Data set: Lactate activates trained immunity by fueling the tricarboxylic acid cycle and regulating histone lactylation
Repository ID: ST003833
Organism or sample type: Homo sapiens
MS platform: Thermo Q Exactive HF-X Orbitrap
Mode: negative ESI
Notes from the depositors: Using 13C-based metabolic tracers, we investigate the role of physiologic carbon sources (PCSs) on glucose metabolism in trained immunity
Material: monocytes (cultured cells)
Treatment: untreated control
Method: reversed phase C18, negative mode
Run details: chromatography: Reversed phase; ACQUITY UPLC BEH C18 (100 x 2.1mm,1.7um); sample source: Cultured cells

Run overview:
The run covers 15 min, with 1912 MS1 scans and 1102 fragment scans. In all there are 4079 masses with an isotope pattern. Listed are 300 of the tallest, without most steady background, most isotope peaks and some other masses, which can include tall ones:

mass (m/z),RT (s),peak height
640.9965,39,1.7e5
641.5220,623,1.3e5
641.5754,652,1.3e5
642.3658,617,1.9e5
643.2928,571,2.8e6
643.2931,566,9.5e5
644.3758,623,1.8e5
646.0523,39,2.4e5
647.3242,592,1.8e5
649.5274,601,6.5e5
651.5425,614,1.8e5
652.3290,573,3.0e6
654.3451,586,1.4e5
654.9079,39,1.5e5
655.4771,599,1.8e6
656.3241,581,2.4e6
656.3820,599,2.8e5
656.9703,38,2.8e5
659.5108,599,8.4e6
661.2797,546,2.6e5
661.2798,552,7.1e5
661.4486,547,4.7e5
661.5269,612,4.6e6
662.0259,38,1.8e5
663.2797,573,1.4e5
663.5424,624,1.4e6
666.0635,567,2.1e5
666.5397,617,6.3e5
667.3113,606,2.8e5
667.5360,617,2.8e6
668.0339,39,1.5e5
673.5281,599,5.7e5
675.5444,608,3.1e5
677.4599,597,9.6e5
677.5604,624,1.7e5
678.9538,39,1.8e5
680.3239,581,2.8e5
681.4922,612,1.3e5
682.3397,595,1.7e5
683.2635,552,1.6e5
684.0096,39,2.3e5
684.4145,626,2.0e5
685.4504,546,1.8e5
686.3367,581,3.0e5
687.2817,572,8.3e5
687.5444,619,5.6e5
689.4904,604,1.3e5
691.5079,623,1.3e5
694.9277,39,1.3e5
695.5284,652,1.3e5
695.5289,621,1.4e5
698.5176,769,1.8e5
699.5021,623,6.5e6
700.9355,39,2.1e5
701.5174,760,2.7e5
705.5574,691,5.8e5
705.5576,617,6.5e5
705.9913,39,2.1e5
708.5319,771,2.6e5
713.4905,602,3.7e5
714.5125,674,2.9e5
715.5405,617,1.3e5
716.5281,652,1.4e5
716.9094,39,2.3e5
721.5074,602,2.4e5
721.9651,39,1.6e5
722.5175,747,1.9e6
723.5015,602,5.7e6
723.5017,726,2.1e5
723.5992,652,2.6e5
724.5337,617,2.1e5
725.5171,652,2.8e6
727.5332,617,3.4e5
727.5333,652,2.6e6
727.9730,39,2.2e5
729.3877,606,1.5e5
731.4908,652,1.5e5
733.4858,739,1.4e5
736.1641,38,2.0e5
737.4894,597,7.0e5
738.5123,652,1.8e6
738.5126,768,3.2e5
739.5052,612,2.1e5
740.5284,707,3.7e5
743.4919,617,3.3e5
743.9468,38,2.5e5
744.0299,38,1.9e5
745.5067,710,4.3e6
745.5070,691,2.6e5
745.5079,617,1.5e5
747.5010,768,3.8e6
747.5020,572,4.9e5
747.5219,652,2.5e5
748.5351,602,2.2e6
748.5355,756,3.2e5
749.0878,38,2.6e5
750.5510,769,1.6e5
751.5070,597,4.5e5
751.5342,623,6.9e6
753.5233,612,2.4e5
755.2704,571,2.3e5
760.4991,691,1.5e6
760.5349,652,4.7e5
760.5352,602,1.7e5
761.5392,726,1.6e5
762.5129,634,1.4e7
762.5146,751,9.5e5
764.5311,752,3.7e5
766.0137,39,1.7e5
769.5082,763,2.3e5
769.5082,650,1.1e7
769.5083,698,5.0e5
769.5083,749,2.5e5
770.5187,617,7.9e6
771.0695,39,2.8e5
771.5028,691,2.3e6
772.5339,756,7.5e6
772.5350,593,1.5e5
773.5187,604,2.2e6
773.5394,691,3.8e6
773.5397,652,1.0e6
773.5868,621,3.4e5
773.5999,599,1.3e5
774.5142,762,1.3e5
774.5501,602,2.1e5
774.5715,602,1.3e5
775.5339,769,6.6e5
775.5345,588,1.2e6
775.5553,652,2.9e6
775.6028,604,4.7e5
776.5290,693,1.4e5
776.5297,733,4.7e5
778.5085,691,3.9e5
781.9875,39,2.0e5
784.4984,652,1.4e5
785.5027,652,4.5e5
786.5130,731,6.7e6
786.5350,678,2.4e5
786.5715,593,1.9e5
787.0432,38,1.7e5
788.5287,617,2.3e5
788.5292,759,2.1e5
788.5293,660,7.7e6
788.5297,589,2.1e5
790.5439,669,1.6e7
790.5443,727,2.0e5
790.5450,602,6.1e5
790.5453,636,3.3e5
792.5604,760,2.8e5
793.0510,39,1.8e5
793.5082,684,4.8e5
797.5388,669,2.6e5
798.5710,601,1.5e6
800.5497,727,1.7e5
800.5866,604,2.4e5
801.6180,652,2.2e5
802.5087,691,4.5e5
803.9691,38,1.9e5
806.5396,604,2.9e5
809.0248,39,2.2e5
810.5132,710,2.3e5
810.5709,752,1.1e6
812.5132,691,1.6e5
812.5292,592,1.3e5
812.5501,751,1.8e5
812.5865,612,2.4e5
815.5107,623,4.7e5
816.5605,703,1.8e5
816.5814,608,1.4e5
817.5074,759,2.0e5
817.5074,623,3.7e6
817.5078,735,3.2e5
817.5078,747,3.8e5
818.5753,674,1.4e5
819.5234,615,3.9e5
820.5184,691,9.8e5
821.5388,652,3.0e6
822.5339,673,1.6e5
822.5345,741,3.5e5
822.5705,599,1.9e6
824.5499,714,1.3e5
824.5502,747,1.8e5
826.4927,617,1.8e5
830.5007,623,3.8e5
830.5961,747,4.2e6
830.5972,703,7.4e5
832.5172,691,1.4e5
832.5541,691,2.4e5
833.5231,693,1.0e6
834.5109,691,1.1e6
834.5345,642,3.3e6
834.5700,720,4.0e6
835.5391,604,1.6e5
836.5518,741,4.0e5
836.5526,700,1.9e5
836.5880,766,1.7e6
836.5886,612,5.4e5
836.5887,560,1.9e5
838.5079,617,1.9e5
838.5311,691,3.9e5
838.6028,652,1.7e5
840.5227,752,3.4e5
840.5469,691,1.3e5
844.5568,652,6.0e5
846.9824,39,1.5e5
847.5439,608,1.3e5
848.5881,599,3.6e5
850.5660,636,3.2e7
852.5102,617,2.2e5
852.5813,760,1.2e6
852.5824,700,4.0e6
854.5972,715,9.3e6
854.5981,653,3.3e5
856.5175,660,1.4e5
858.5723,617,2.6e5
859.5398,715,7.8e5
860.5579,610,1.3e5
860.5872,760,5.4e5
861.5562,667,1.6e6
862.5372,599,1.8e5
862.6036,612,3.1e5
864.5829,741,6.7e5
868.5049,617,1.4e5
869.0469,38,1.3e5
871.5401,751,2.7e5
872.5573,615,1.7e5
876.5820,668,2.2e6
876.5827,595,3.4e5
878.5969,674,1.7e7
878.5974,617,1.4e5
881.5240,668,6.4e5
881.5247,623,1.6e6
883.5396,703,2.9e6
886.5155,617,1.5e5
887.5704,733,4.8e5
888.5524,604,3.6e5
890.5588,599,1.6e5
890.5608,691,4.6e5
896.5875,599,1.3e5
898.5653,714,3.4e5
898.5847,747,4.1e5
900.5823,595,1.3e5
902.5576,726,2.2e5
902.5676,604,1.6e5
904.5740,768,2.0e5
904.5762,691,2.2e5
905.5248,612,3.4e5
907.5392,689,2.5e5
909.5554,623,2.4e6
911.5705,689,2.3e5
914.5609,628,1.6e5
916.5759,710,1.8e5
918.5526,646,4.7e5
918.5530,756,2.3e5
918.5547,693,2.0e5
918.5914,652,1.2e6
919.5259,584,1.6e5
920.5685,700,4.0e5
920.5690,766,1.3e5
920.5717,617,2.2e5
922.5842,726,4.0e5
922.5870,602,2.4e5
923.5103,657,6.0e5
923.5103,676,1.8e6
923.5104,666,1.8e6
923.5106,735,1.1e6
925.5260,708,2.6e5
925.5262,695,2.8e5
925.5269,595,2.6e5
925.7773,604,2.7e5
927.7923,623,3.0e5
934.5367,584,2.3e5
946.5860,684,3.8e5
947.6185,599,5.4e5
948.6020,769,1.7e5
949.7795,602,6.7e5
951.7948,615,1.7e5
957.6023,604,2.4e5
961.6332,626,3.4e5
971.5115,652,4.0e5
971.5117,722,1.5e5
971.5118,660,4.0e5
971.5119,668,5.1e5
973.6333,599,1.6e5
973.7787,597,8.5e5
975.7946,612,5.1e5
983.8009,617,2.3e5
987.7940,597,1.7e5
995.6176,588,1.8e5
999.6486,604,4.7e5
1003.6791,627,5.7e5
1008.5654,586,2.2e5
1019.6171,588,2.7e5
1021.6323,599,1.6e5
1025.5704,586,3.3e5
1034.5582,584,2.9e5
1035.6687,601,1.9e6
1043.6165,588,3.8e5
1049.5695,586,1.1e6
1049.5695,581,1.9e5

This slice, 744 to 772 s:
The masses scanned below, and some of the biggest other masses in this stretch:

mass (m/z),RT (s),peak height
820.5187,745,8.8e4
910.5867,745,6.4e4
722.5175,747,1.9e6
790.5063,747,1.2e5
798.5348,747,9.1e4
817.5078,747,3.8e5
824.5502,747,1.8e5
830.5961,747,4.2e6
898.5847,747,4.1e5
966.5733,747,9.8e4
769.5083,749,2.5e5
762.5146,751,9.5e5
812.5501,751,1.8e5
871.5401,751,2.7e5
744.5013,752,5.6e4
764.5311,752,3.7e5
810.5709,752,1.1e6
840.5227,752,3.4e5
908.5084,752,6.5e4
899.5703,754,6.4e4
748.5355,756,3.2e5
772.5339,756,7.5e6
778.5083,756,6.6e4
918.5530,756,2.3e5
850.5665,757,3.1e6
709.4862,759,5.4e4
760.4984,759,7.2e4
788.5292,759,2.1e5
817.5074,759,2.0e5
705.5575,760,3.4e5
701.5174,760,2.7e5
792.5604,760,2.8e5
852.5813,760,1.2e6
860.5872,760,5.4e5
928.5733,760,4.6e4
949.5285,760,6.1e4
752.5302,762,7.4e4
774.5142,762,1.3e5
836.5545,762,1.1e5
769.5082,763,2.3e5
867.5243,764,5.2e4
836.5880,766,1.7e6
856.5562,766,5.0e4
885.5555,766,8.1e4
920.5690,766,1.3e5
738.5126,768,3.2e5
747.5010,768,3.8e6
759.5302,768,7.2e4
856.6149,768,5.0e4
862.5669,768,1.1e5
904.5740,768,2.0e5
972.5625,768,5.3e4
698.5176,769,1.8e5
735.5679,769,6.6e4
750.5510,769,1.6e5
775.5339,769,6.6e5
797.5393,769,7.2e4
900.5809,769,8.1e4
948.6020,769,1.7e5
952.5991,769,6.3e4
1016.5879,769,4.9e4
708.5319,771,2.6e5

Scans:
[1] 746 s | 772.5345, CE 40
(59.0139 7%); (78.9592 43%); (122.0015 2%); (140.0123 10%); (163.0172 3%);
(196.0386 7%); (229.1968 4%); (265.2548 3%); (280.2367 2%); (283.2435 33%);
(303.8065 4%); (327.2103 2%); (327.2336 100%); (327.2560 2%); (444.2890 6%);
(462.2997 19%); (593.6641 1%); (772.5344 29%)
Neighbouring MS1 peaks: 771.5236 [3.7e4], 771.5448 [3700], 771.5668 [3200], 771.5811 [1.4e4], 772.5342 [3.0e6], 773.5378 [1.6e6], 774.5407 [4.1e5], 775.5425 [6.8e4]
The ion is C45H75NO7P-. Class: Glycerophospholipids.
Peak formulas, by exact mass:
- 772.5344: C45H75NO7P- precursor
- 462.2997: C23H45NO6P-
- 444.2890: C23H43NO5P-
- 327.2336: C22H31O2-
- 283.2435: C21H31-
- 229.1968: C17H25-
- 196.0386: C5H11NO5P-
- 140.0123: C2H7NO4P-
- 78.9592: O3P-
- 59.0139: C2H3O2-

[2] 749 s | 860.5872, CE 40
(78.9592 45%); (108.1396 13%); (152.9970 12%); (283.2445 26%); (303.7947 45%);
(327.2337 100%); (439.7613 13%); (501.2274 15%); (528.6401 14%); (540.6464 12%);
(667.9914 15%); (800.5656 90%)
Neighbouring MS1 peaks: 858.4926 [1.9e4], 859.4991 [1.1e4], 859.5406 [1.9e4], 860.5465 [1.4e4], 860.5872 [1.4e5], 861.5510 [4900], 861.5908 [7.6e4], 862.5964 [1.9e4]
Ion formula probably C49H83NO9P-. Another ion of the same compound would help confirm this.

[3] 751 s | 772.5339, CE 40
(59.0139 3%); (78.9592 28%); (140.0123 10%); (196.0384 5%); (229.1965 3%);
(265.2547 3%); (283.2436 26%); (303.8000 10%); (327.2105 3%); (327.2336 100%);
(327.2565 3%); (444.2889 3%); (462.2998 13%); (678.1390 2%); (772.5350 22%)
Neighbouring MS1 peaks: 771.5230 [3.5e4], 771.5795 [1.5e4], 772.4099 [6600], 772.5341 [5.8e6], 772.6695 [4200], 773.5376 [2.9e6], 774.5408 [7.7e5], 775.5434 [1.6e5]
The ion is C45H75NO7P-. Class: Glycerophospholipids.
Peak formulas, by exact mass:
- 772.5350: C45H75NO7P- precursor
- 462.2998: C23H45NO6P-
- 327.2336: C22H31O2-
- 283.2436: C21H31-
- 196.0384: C5H11NO5P-
- 140.0123: C2H7NO4P-
- 78.9592: O3P-

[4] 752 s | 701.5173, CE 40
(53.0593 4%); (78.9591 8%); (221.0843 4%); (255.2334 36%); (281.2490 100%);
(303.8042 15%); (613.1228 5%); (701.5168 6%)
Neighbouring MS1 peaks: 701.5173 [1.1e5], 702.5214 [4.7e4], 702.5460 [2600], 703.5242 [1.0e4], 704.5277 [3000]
Formula candidates: C39H74O8P-, score 0.87. If right, neutral C39H75O8P, [M-H]-. If C39H74O8P-: assigned product ions: 281.2490 C18H33O2-, 255.2334 C16H31O2-, 78.9591 O3P-.

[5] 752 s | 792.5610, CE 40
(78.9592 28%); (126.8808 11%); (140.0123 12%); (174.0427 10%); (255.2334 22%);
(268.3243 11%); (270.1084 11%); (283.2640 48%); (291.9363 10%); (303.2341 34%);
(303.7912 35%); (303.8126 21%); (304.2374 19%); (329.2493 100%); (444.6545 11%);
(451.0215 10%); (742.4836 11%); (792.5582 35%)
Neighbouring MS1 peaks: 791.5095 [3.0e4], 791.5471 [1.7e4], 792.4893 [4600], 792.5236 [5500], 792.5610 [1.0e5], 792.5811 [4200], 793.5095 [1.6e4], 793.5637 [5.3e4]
[M-H]- of PE 18:0_22:5, C45H80NO8P (rule-based lipid annotation). Chain lengths come from the fragments; sn-positions and double-bond positions are open.
Peak formulas, by exact mass:
- 792.5582: C45H79NO8P- precursor
- 329.2493: C22H33O2-
- 303.2341: C20H31O2-
- 283.2640: C18H35O2-
- 255.2334: C16H31O2-
- 140.0123: C2H7NO4P-
- 78.9592: O3P-

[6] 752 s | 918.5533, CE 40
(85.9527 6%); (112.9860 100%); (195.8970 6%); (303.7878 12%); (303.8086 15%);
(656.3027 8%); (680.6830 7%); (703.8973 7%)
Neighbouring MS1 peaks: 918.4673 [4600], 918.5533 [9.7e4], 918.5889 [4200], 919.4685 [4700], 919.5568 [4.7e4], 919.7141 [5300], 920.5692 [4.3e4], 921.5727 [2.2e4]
The ion is C48H82NNaO12P-. Another ion of the same compound would help confirm this.
Peak formulas, by exact mass:
- 112.9860: C2H2NaO4-

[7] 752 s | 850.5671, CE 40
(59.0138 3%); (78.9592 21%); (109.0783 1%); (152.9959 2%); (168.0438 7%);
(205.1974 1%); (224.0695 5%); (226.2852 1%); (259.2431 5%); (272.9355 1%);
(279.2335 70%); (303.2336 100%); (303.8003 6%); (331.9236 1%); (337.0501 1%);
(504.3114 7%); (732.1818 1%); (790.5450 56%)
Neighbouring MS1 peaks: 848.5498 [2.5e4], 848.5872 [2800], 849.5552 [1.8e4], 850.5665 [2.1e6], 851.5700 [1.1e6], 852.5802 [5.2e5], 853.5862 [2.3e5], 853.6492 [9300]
The fragments point to phosphatidylcholine: PC 18:2_20:4, C46H80NO8P, [M+HCOO]-. Double-bond positions are not determined.
Peak formulas, by exact mass:
- 504.3114: C25H47NO7P-
- 303.2336: C20H31O2-
- 279.2335: C18H31O2-
- 259.2431: C19H31-
- 224.0695: C7H15NO5P-
- 168.0438: C4H11NO4P-
- 78.9592: O3P-

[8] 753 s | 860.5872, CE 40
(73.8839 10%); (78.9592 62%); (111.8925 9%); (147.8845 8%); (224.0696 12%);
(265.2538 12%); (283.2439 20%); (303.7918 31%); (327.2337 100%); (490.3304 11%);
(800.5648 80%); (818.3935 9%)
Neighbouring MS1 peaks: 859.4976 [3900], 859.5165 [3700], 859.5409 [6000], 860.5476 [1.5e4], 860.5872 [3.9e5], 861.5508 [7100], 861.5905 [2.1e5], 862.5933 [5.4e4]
Tentatively the lipid PC O-40:8 (C48H82NO7P, [M+HCOO]-).
Peak formulas, by exact mass:
- 800.5648: C47H79NO7P- (loss of C2H4O2)
- 490.3304: C25H49NO6P-
- 327.2337: C22H31O2-
- 283.2439: C21H31-
- 265.2538: C18H33O-
- 224.0696: C7H15NO5P-
- 78.9592: O3P-

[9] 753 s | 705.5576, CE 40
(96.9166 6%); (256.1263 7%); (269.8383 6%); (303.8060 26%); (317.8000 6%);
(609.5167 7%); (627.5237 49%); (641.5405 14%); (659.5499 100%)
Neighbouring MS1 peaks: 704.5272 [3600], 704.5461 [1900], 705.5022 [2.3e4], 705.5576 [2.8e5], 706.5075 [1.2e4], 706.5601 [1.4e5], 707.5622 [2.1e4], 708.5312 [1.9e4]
Mass differences fit CH2O2 to 659.5499, CH2O2 + H2O to 641.5405. Formula candidates: C38H78N2O7P-, score 0.24.

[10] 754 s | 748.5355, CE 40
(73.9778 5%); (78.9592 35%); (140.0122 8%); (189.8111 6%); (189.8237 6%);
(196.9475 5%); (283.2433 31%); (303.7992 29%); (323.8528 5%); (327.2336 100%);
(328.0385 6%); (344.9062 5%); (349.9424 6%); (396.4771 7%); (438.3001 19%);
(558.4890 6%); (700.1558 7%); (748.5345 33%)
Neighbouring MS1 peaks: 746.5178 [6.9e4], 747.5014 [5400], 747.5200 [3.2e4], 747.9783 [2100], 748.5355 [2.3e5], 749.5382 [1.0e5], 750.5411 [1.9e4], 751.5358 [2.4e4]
Tentatively the lipid PE O-38:6 (C43H76NO7P, [M-H]-).
Peak formulas, by exact mass:
- 748.5345: C43H75NO7P- precursor
- 558.4890: C36H64NO3- (loss of C7H11O4P)
- 327.2336: C22H31O2-
- 283.2433: C21H31-
- 140.0122: C2H7NO4P-
- 78.9592: O3P-

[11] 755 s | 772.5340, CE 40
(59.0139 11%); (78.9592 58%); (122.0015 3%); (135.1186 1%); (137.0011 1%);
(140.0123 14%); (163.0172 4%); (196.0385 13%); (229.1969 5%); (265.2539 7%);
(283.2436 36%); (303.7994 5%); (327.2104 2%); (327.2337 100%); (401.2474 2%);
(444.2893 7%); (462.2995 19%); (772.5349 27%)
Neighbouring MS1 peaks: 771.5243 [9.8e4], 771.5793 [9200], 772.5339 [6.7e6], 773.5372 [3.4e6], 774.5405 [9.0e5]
The ion is C45H75NO7P-. Class: Glycerophospholipids.
Peak formulas, by exact mass:
- 772.5349: C45H75NO7P- precursor
- 462.2995: C23H45NO6P-
- 444.2893: C23H43NO5P-
- 327.2337: C22H31O2-
- 283.2436: C21H31-
- 265.2539: C18H33O-
- 229.1969: C17H25-
- 196.0385: C5H11NO5P-
- 140.0123: C2H7NO4P-
- 78.9592: O3P-
- 59.0139: C2H3O2-

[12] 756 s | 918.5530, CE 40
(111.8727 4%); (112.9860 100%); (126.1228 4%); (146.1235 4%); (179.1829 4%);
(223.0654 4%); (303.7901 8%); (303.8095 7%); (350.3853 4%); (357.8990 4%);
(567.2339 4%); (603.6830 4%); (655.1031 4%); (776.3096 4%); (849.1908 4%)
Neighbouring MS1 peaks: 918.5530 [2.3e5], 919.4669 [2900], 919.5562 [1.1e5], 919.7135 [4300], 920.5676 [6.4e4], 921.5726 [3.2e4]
Elutes with scan 7, and together they fit one molecule, C46H80NO8P, as [M+HCOO]- there and [M+HCOO+HCOONa]- here. So this ion is probably C48H82NNaO12P-.
Peak formulas, by exact mass:
- 567.2339: C26H41NaO10P-
- 112.9860: C2H2NaO4-

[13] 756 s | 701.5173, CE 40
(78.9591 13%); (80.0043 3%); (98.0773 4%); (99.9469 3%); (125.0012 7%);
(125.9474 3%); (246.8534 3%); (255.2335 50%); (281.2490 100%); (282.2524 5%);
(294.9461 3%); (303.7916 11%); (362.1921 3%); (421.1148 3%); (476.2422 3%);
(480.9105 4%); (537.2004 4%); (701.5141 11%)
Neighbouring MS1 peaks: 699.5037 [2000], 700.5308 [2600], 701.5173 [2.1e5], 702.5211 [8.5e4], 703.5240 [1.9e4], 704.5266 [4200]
Formula candidates: C39H74O8P-, score 0.78. If right, neutral C39H75O8P, [M-H]-. If C39H74O8P-: fragment formulas: 281.2490 C18H33O2-, 255.2335 C16H31O2-, 125.0012 C2H6O4P-, 78.9591 O3P-. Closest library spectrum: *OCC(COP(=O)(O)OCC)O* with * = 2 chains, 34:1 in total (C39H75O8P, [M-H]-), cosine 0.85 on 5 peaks; too weak to name it.

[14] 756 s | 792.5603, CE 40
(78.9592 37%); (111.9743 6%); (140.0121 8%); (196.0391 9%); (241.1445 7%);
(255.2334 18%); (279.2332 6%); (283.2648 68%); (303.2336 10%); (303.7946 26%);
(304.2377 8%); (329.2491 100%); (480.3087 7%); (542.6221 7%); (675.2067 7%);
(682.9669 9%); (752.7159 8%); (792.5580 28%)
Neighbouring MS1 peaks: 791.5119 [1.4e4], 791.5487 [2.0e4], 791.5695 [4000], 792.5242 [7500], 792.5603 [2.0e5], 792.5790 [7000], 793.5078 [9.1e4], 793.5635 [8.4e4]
PE 18:0_22:5, C45H80NO8P, [M-H]-; phosphatidylethanolamine by its class-specific fragments.
Peak formulas, by exact mass:
- 792.5580: C45H79NO8P- precursor
- 480.3087: C23H47NO7P-
- 329.2491: C22H33O2-
- 303.2336: C20H31O2-
- 283.2648: C18H35O2-
- 279.2332: C18H31O2-
- 255.2334: C16H31O2-
- 241.1445: C13H21O4-
- 196.0391: C5H11NO5P-
- 140.0121: C2H7NO4P-
- 78.9592: O3P-

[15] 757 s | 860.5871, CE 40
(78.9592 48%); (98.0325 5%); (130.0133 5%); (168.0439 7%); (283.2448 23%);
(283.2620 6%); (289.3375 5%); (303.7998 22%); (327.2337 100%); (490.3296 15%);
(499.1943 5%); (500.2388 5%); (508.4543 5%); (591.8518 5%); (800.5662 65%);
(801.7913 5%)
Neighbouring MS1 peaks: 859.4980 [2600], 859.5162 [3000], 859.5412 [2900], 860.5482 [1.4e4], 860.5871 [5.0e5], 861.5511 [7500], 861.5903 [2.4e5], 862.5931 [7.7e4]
Tentatively the lipid PC O-40:8 (C48H82NO7P, [M+HCOO]-).
Peak formulas, by exact mass:
- 508.4543: C35H58NO-
- 490.3296: C25H49NO6P-
- 327.2337: C22H31O2-
- 283.2448: C21H31-
- 168.0439: C4H11NO4P-
- 78.9592: O3P-

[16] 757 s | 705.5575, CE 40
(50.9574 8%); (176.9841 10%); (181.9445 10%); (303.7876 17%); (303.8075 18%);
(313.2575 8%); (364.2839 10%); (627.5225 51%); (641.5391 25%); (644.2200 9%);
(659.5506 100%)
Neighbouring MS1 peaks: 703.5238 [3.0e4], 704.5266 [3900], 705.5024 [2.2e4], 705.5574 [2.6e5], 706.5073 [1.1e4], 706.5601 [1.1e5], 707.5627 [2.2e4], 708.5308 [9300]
Mass differences fit CH2O2 to 659.5506, CH2O2 + H2O to 641.5391. Formula candidates: C38H78N2O7P-, score 0.10.

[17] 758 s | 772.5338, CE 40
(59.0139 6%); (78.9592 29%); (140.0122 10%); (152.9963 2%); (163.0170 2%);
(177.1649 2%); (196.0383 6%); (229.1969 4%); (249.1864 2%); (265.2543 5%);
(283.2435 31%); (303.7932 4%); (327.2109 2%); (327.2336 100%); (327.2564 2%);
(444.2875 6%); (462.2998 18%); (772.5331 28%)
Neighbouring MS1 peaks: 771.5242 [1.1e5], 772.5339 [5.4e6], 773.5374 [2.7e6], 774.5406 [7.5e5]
The ion is C45H75NO7P-. Class: Glycerophospholipids.
Peak formulas, by exact mass:
- 772.5331: C45H75NO7P- precursor
- 462.2998: C23H45NO6P-
- 444.2875: C23H43NO5P-
- 327.2336: C22H31O2-
- 283.2435: C21H31-
- 265.2543: C18H33O-
- 196.0383: C5H11NO5P-
- 140.0122: C2H7NO4P-
- 78.9592: O3P-
- 59.0139: C2H3O2-

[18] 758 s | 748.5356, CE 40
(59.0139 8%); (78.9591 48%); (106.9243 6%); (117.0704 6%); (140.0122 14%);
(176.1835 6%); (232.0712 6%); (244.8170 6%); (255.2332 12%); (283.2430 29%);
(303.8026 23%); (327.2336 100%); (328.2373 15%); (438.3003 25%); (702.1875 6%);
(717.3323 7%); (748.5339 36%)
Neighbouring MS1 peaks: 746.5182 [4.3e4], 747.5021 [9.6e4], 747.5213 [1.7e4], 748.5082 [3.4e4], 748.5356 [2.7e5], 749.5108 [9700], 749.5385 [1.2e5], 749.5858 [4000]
Tentatively the lipid PE O-38:6 (C43H76NO7P, [M-H]-).
Peak formulas, by exact mass:
- 748.5339: C43H75NO7P- precursor
- 327.2336: C22H31O2-
- 283.2430: C21H31-
- 255.2332: C16H31O2-
- 140.0122: C2H7NO4P-
- 117.0704: C9H9-
- 78.9591: O3P-
- 59.0139: C2H3O2-

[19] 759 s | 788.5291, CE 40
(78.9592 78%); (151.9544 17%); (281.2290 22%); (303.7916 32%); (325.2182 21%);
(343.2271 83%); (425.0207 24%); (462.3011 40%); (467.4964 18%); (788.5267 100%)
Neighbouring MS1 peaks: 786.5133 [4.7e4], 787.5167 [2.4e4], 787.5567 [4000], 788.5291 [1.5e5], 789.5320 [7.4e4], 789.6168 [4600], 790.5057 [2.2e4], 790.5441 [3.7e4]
C45H75NO8P-; most likely C45H76NO8P as [M-H]-. No structure assigned. Class: Glycerophospholipids.
Peak formulas, by exact mass:
- 788.5267: C45H75NO8P- precursor
- 325.2182: C22H29O2-
- 281.2290: C21H29-
- 78.9592: O3P-

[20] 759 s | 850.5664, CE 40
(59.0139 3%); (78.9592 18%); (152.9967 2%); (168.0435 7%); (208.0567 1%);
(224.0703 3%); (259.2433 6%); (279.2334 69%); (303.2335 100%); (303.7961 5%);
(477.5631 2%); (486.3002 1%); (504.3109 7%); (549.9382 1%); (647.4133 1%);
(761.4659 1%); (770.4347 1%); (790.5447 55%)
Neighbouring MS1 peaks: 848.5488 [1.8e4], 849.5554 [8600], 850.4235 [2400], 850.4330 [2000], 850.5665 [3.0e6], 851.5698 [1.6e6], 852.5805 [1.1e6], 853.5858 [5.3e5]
Level 3: PC 18:2_20:4 | C46H80NO8P | [M+HCOO]-.
Peak formulas, by exact mass:
- 504.3109: C25H47NO7P-
- 303.2335: C20H31O2-
- 279.2334: C18H31O2-
- 259.2433: C19H31-
- 168.0435: C4H11NO4P-
- 78.9592: O3P-

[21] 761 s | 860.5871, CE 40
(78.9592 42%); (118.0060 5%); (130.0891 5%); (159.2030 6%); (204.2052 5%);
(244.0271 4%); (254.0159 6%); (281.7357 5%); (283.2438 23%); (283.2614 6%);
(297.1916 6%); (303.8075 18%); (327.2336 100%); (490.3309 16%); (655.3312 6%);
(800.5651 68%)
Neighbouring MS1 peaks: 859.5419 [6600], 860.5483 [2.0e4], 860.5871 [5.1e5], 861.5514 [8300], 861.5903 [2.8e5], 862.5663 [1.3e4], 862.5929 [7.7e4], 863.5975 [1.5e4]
Tentatively the lipid PC O-40:8 (C48H82NO7P, [M+HCOO]-).
Peak formulas, by exact mass:
- 800.5651: C47H79NO7P- (loss of C2H4O2)
- 490.3309: C25H49NO6P-
- 327.2336: C22H31O2-
- 283.2438: C21H31-
- 78.9592: O3P-

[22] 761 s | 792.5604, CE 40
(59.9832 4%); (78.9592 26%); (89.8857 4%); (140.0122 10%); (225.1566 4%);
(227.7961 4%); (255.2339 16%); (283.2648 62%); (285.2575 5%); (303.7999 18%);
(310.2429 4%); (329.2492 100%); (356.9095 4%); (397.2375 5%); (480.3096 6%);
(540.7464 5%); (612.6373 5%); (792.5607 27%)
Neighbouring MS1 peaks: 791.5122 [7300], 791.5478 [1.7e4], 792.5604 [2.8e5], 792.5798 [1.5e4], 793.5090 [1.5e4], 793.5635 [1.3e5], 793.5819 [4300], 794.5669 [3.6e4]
Level 3: PE 18:0_22:5 | C45H80NO8P | [M-H]-.
Peak formulas, by exact mass:
- 792.5607: C45H79NO8P- precursor
- 480.3096: C23H47NO7P-
- 329.2492: C22H33O2-
- 283.2648: C18H35O2-
- 255.2339: C16H31O2-
- 140.0122: C2H7NO4P-
- 78.9592: O3P-

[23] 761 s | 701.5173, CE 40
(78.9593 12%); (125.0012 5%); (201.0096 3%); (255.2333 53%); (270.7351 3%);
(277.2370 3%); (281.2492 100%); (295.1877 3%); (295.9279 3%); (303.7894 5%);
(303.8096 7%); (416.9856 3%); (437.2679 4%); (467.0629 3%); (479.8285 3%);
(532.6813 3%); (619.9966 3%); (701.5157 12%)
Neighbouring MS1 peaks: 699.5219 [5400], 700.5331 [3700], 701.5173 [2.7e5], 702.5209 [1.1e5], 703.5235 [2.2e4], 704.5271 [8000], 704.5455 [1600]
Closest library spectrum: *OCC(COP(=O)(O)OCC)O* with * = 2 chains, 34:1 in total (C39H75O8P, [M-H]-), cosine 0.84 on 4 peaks; too weak to name it.

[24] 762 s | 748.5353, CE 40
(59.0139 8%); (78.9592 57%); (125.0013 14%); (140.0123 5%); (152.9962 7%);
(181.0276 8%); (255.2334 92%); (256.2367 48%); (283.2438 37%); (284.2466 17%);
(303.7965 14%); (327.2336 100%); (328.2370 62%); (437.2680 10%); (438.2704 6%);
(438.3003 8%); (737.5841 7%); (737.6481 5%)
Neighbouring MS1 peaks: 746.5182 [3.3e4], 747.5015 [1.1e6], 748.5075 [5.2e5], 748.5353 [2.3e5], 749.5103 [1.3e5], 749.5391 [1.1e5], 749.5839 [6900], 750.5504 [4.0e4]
Likely the lipid PE O-38:6 (C43H76NO7P, [M-H]-). The spectrum may be mixed.
Peak formulas, by exact mass:
- 437.2680: C21H42O7P-
- 327.2336: C22H31O2-
- 283.2438: C21H31-
- 255.2334: C16H31O2-
- 181.0276: C5H10O5P-
- 152.9962: C3H6O5P-
- 140.0123: C2H7NO4P-
- 125.0013: C2H6O4P-
- 78.9592: O3P-
- 59.0139: C2H3O2-

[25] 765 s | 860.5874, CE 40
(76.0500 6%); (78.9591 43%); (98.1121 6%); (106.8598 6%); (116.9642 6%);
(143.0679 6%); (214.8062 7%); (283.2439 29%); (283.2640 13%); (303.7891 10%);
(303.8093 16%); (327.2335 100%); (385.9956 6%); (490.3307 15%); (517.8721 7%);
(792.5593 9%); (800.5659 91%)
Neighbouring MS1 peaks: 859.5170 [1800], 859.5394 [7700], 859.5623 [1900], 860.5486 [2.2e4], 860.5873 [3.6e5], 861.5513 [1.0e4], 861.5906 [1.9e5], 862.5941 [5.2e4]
Tentatively the lipid PC O-40:8 (C48H82NO7P, [M+HCOO]-).
Peak formulas, by exact mass:
- 792.5593: C45H79NO8P- (loss of C4H4O)
- 490.3307: C25H49NO6P-
- 327.2335: C22H31O2-
- 283.2640: C18H35O2-
- 283.2439: C21H31-
- 78.9591: O3P-

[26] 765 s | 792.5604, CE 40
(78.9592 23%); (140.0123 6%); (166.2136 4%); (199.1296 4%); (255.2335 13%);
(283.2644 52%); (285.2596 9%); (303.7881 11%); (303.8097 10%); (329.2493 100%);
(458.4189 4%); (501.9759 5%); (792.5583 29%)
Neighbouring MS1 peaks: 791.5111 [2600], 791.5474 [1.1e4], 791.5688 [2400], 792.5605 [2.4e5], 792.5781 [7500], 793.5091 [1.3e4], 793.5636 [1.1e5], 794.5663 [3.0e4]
[M-H]- of PE 18:0_22:5, C45H80NO8P (rule-based lipid annotation). Chain lengths come from the fragments; sn-positions and double-bond positions are open.
Peak formulas, by exact mass:
- 792.5583: C45H79NO8P- precursor
- 329.2493: C22H33O2-
- 285.2596: C21H33-
- 283.2644: C18H35O2-
- 255.2335: C16H31O2-
- 140.0123: C2H7NO4P-
- 78.9592: O3P-

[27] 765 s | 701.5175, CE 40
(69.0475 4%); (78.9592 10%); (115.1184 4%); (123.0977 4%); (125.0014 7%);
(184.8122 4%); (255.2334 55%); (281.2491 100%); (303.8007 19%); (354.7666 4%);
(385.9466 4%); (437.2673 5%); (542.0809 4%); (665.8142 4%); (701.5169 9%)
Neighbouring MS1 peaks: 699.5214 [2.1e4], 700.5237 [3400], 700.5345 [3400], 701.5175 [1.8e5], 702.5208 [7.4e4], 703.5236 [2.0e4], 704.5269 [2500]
Formula candidates: C39H74O8P-, score 0.90. If right, neutral C39H75O8P, [M-H]-. If C39H74O8P-: peaks explained: 437.2673 C21H42O7P-, 281.2491 C18H33O2-, 255.2334 C16H31O2-, 125.0014 C2H6O4P-, 78.9592 O3P-. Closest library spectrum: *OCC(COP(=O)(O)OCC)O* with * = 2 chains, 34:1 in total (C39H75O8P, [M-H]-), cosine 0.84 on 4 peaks; too weak to name it.

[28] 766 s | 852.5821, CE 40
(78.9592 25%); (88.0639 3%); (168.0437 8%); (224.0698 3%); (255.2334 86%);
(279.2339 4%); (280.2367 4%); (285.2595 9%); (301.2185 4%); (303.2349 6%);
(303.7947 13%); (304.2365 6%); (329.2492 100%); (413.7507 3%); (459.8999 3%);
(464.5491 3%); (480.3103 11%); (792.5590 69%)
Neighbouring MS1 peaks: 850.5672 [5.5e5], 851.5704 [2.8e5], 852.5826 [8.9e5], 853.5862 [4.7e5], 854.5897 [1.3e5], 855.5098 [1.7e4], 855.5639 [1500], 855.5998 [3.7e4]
phosphatidylcholine; PC 16:0_22:5; C46H82NO8P; [M+HCOO]-. Chain lengths come from the fragments; sn-positions and double-bond positions are open.
Peak formulas, by exact mass:
- 792.5590: C45H79NO8P- (loss of C2H4O2)
- 480.3103: C23H47NO7P-
- 329.2492: C22H33O2-
- 303.2349: C20H31O2-
- 285.2595: C21H33-
- 255.2334: C16H31O2-
- 168.0437: C4H11NO4P-
- 78.9592: O3P-

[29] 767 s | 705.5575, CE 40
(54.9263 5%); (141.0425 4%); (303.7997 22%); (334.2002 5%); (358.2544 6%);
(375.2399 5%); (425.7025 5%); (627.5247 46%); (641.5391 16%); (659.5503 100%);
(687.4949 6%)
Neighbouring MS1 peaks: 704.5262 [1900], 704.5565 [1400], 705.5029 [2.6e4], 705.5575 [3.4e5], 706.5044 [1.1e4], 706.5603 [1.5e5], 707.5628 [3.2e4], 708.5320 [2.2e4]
Mass differences fit CH2O2 to 659.5503, CH2O2 + H2O to 641.5391. Formula candidates: C40H73N4O6-, score 0.23; C38H78N2O7P-, score 0.13.

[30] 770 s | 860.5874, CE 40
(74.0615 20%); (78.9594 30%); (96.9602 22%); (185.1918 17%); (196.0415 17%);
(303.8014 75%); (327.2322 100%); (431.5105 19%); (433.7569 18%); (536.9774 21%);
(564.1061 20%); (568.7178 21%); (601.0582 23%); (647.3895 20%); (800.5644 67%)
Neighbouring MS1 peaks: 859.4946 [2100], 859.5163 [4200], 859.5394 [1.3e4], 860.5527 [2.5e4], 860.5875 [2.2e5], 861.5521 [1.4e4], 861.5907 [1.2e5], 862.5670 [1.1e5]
Likely the lipid PC O-40:8 (C48H82NO7P, [M+HCOO]-).
Peak formulas, by exact mass:
- 800.5644: C47H79NO7P- (loss of C2H4O2)
- 185.1918: C12H25O-
- 78.9594: O3P-
- 74.0615: C3H8NO-

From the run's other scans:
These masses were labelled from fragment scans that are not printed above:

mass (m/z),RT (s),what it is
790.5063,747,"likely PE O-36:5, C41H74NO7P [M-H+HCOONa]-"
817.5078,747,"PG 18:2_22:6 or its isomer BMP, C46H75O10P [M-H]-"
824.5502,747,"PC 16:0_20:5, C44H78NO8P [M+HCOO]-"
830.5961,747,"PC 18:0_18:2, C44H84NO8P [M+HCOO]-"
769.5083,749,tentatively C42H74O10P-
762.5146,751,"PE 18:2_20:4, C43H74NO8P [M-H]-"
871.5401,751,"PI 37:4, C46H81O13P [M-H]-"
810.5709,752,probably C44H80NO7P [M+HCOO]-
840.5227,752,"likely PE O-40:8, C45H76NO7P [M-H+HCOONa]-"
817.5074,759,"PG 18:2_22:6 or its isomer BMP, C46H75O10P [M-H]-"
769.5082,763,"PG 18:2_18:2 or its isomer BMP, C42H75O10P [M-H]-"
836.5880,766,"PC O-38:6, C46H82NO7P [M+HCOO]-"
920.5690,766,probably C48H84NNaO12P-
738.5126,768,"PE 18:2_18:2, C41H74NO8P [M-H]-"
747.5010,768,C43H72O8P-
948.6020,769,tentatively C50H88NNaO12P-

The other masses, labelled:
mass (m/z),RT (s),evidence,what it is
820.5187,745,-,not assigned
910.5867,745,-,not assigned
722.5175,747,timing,probably [M-H]- of the molecule that gives 790.5063 (likely PE O-36:5)
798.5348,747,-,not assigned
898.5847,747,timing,probably [M+HCOO+HCOONa]- of the molecule that gives 830.5961 (PC 18:0_18:2)
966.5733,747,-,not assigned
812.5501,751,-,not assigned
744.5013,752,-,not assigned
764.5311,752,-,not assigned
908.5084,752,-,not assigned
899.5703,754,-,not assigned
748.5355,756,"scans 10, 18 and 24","likely PE O-38:6, C43H76NO7P [M-H]- (the spectrum may be mixed)"
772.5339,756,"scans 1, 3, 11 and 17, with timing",probably [M-H]- of the molecule that gives 840.5227 (likely PE O-40:8)
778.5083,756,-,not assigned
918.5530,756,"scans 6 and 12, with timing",probably [M+HCOO+HCOONa]- of the molecule that gives 850.5665 (PC 18:2_20:4)
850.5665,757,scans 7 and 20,"PC 18:2_20:4, C46H80NO8P [M+HCOO]-"
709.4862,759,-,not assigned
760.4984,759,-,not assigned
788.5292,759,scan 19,probably C45H76NO8P [M-H]-
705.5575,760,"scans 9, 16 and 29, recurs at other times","not assigned (perhaps background, or a peak's tail)"
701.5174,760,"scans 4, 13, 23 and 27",not assigned
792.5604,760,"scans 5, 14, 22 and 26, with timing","PE 18:0_22:5, C45H80NO8P [M-H]-, though it may just be an in-source fragment of the molecule that gives 852.5813 (PC 16:0_22:5)"
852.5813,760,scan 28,"PC 16:0_22:5, C46H82NO8P [M+HCOO]-"
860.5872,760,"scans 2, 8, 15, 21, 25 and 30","likely PC O-40:8, C48H82NO7P [M+HCOO]-"
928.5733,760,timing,probably [M+HCOO+HCOONa]- of the molecule that gives 860.5872 (likely PC O-40:8)
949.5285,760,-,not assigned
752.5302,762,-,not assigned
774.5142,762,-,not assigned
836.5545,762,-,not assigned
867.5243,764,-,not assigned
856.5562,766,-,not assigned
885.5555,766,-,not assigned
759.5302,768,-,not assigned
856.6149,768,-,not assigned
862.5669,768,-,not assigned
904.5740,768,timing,probably [M+HCOO+HCOONa]- of the molecule that gives 836.5880 (PC O-38:6)
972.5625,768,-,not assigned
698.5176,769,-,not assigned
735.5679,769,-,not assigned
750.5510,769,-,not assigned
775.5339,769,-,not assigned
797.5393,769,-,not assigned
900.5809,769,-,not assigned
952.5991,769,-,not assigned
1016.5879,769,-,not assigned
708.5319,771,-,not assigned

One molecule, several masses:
- At 747 s, 2 masses probably come from one molecule, PC 18:0_18:2 (C44H84NO8P): 830.5961 [M+HCOO]- and 898.5847 [M+HCOO+HCOONa]-.
- At 747 s, 2 masses probably come from one molecule, likely PE O-36:5 (C41H74NO7P): 790.5063 [M-H+HCOONa]- and 722.5175 [M-H]-.
- At 752 s, 2 masses probably come from one molecule, likely PE O-40:8 (C45H76NO7P): 840.5227 [M-H+HCOONa]- and 772.5339 [M-H]-.
- At 757 s, 2 masses probably come from one molecule, PC 18:2_20:4 (C46H80NO8P): 850.5665 [M+HCOO]- and 918.5530 [M+HCOO+HCOONa]-.
- At 760 s, 2 masses probably come from one molecule, likely PC O-40:8 (C48H82NO7P): 860.5872 [M+HCOO]- and 928.5733 [M+HCOO+HCOONa]-.
- At 766 s, 2 masses probably come from one molecule, PC O-38:6 (C46H82NO7P): 836.5880 [M+HCOO]- and 904.5740 [M+HCOO+HCOONa]-.